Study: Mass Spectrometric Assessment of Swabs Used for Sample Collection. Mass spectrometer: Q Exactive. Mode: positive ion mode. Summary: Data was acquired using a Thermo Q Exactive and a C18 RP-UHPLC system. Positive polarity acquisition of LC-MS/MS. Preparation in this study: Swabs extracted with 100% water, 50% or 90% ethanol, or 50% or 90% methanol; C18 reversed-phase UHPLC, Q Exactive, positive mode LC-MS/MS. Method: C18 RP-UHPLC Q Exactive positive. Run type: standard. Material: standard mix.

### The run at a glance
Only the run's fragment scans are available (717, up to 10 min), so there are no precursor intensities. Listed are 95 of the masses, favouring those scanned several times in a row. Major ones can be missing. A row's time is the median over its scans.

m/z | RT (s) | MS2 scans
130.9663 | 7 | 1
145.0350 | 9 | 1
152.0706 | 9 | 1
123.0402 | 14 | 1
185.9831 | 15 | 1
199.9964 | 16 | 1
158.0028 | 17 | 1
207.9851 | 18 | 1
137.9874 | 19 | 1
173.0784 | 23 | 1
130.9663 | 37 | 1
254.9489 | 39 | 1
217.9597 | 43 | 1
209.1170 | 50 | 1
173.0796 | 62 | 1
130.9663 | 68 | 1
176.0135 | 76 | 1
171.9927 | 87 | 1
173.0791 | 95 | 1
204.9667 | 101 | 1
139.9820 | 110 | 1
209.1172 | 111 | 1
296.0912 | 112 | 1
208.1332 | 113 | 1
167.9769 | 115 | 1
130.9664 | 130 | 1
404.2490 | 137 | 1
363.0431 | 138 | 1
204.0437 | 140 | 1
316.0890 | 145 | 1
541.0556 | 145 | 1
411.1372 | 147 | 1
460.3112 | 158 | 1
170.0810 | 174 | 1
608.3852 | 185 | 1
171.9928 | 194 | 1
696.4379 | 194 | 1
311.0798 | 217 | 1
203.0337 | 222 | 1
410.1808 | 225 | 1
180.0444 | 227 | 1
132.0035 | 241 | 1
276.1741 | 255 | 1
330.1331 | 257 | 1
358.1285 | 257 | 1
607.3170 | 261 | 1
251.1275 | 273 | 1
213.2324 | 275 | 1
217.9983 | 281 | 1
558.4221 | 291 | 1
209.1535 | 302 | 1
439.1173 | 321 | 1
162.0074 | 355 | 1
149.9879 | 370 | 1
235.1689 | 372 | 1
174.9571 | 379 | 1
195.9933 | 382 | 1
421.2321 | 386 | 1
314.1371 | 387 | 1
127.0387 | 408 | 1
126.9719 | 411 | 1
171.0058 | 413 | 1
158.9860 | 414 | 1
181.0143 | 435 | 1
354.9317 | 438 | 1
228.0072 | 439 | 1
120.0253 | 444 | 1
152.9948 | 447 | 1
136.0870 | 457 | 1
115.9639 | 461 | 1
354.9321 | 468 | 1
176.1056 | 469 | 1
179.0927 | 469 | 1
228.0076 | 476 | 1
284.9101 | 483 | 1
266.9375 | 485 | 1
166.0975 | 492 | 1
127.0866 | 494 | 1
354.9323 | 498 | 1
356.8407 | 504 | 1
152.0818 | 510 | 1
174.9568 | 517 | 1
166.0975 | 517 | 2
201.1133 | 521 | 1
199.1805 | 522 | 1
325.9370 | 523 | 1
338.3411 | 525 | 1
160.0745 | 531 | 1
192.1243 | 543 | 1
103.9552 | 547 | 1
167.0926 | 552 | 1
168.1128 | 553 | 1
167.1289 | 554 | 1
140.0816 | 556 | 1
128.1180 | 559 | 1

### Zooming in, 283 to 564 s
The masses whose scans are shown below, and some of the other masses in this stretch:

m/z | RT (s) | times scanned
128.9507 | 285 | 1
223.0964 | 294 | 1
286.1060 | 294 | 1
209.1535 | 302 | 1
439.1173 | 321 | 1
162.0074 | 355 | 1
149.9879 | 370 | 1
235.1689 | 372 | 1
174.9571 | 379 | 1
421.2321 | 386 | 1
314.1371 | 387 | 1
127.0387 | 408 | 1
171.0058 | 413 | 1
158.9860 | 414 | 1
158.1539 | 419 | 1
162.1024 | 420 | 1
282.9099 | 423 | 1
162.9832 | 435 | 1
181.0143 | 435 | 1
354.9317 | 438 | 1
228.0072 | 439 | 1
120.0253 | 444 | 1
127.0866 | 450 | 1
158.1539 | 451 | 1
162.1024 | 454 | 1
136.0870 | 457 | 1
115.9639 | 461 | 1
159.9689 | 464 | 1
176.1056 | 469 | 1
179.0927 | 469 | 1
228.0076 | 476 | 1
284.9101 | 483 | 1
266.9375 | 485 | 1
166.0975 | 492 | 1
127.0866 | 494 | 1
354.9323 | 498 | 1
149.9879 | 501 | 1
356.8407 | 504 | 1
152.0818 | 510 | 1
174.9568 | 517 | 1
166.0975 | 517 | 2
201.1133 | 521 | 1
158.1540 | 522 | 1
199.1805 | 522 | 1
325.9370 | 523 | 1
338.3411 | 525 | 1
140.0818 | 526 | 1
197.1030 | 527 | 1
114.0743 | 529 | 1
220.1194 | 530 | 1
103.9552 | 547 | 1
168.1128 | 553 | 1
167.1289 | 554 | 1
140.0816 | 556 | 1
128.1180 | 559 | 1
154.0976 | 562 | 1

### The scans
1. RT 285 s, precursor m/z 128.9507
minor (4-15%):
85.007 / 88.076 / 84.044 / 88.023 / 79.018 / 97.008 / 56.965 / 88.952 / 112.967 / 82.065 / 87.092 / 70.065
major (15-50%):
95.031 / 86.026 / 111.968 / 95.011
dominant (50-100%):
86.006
No formula scored well. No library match.

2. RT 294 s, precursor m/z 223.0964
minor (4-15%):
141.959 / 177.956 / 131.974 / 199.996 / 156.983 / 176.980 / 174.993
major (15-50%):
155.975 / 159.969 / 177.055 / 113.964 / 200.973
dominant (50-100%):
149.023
[M+H]+ of C12H14O4: Diethyl phthalate, CCOC(=O)c1ccccc1C(=O)OCC. Much of the strong signal is not assigned to this ion.

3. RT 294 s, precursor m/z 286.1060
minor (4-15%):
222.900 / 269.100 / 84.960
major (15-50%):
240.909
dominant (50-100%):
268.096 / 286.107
Tentative composition C16H16NO4+. Another ion of the same compound would help confirm this.
Peaks:
  268.096 C16H14NO3+
  286.107 precursor

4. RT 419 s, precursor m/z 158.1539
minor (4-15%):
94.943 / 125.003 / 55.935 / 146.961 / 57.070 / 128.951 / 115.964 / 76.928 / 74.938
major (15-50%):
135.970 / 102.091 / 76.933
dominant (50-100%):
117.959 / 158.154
Ion C9H20NO+, likely [M+H]+ of C9H19NO; structure open. Much of the strong signal is not assigned to this ion.

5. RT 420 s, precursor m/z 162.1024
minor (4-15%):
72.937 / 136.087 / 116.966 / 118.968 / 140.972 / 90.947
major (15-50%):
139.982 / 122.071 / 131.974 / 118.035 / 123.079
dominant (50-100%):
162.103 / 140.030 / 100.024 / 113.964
Tentative composition C9H12N3+. This spectrum alone may not be enough to confirm it. Much of the strong signal is not assigned to this ion.

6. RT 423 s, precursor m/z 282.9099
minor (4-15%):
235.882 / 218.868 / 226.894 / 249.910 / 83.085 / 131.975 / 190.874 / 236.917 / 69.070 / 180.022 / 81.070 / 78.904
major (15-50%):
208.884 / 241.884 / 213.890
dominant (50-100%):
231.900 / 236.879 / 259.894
Likely inorganic or metal-containing ion.

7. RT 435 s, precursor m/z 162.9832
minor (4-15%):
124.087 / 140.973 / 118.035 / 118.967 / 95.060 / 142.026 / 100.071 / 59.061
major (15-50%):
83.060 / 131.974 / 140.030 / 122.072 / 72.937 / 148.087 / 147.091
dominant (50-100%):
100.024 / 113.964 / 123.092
No formula scored well. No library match.

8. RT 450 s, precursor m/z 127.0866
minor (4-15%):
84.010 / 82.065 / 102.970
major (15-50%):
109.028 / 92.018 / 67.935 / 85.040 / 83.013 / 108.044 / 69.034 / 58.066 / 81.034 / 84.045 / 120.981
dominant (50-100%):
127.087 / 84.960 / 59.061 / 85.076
Ion C6H11N2O+, likely [M+H]+ of C6H10N2O; structure open.

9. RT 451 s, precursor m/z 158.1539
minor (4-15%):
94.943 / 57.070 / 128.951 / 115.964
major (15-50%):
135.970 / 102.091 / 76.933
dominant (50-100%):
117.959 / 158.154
Tentative composition C9H20NO+. Much of the strong signal is not assigned to this ion.

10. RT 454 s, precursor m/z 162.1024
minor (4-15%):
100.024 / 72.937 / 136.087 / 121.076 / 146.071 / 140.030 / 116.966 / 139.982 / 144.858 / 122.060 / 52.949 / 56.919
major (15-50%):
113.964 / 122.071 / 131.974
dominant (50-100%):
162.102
Tentative composition C9H12N3+. This spectrum alone may not be enough to confirm it.

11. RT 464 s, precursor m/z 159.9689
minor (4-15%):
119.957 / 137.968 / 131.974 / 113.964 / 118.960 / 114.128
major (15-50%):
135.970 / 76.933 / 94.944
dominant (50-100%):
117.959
Likely inorganic or metal-containing ion.

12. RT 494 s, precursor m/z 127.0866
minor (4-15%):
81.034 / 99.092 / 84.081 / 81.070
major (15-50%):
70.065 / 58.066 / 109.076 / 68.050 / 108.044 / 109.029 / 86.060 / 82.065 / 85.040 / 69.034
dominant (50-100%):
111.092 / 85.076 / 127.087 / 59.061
Composition C6H11N2O+; not identified further.
Peaks:
  58.066 C3H8N+
  59.061 C2H7N2+
  68.050 C4H6N+
  69.034 C4H5O+
  70.065 C4H8N+
  81.034 C5H5O+
  82.065 C5H8N+
  84.081 C5H10N+
  85.040 C3H5N2O+
  85.076 C4H9N2+
  86.060 C4H8NO+
  99.092 C5H11N2+
  109.076 C6H9N2+
  127.087 precursor

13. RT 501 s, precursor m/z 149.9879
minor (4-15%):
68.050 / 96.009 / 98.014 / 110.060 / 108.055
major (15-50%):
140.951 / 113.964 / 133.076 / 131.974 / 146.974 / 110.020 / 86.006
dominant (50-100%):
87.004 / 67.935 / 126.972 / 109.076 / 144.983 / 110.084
No formula scored well. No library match.

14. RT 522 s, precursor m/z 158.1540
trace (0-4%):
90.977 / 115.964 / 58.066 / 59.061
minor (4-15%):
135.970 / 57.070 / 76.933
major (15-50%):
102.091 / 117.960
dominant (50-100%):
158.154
Ion C9H20NO+, likely [M+H]+ of C9H19NO; structure open.
Peaks:
  57.070 C4H9+
  58.066 C3H8N+
  102.091 C5H12NO+
  158.154 precursor

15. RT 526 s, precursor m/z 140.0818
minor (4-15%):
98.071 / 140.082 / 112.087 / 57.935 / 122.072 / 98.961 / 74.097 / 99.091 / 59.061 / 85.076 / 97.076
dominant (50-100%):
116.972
Ion C6H10N3O+, likely [M+H]+ of C6H9N3O; structure open. Much of the strong signal is not assigned to this ion.

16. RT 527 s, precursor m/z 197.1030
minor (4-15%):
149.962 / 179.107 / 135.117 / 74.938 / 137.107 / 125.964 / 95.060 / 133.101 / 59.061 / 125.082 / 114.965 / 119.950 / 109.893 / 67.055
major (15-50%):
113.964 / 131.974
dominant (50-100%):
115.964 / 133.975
Composition C8H13N4O2+; not identified further. A better scan would help confirm this. Much of the strong signal is not assigned to this ion.

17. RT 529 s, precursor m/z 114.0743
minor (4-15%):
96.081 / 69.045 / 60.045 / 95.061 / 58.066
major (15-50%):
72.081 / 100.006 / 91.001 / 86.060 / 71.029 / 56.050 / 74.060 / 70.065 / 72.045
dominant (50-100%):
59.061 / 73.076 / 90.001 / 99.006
No formula scored well. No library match.

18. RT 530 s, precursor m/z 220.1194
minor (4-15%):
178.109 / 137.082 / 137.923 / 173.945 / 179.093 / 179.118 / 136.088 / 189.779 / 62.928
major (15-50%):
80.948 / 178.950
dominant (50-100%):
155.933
Composition C10H14N5O+; not identified further. A better scan would help confirm this. Much of the strong signal is not assigned to this ion.

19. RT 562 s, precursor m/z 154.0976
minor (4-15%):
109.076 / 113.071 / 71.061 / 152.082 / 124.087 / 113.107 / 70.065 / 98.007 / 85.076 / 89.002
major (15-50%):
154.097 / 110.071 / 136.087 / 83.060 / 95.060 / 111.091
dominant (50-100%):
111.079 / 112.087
Ion C7H12N3O+, likely [M+H]+ of C7H11N3O; structure open.
Peaks:
  70.065 C4H8N+
  71.061 C3H7N2+
  83.060 C4H7N2+
  85.076 C4H9N2+
  95.060 C5H7N2+
  109.076 C6H9N2+
  110.071 C5H8N3+
  111.091 C6H11N2+
  112.087 C5H10N3+
  113.071 C5H9N2O+
  124.087 C6H10N3+
  136.087 C7H10N3+
  154.097 precursor
Structure candidates for C7H11N3O [M+H]+, most likely first:
  0.50 N-Acetylhistamine, CC(=O)NCCc1c[nH]cn1
  0.50 none of these

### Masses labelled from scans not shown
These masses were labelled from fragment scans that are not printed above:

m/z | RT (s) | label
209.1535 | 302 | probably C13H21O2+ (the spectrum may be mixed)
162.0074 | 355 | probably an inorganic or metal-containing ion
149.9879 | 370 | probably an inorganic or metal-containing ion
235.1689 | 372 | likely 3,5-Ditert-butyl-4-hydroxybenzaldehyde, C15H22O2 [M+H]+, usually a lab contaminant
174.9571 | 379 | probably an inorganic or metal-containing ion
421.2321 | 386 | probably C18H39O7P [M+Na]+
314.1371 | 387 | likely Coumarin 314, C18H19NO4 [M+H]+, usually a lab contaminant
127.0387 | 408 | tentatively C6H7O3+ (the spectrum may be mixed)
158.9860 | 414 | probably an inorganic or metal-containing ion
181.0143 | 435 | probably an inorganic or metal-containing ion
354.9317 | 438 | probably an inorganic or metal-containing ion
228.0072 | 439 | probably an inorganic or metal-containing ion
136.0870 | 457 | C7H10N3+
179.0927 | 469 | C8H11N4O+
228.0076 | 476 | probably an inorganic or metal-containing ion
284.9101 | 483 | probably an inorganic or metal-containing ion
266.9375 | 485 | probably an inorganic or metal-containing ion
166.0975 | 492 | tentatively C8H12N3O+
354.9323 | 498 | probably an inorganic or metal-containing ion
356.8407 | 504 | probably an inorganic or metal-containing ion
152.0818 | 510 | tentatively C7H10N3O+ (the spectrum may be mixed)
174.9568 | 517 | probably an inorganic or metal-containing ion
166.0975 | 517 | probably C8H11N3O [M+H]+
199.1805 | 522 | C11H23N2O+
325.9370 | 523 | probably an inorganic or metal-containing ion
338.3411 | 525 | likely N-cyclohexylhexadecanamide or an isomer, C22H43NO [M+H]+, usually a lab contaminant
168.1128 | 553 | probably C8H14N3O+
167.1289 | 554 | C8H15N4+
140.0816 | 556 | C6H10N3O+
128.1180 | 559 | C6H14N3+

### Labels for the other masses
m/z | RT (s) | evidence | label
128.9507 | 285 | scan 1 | unknown
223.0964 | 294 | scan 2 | likely Diethyl phthalate, C12H14O4 [M+H]+ (the spectrum may be mixed), usually a lab contaminant
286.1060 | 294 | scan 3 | tentatively C16H16NO4+
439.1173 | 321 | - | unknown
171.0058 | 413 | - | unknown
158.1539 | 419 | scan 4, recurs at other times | probably C9H19NO [M+H]+ (the spectrum may be mixed) (perhaps background, or a peak's tail)
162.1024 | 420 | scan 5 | tentatively C9H12N3+ (the spectrum may be mixed)
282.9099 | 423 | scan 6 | probably an inorganic or metal-containing ion
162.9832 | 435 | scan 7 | unknown
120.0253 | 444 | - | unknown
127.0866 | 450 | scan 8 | probably C6H10N2O [M+H]+
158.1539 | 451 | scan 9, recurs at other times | tentatively C9H20NO+ (the spectrum may be mixed) (perhaps background, or a peak's tail)
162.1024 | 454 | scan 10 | tentatively C9H12N3+
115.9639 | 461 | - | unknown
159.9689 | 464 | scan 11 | probably an inorganic or metal-containing ion
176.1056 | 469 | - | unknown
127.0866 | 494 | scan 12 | C6H11N2O+
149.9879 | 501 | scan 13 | unknown
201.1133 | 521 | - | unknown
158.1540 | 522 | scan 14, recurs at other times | probably C9H19NO [M+H]+ (perhaps background, or a peak's tail)
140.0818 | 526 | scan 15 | probably C6H9N3O [M+H]+ (the spectrum may be mixed)
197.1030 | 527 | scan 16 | probably C8H13N4O2+ (the spectrum may be mixed)
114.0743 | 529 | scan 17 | unknown
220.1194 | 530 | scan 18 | probably C10H14N5O+ (the spectrum may be mixed)
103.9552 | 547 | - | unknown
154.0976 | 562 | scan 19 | probably C7H11N3O [M+H]+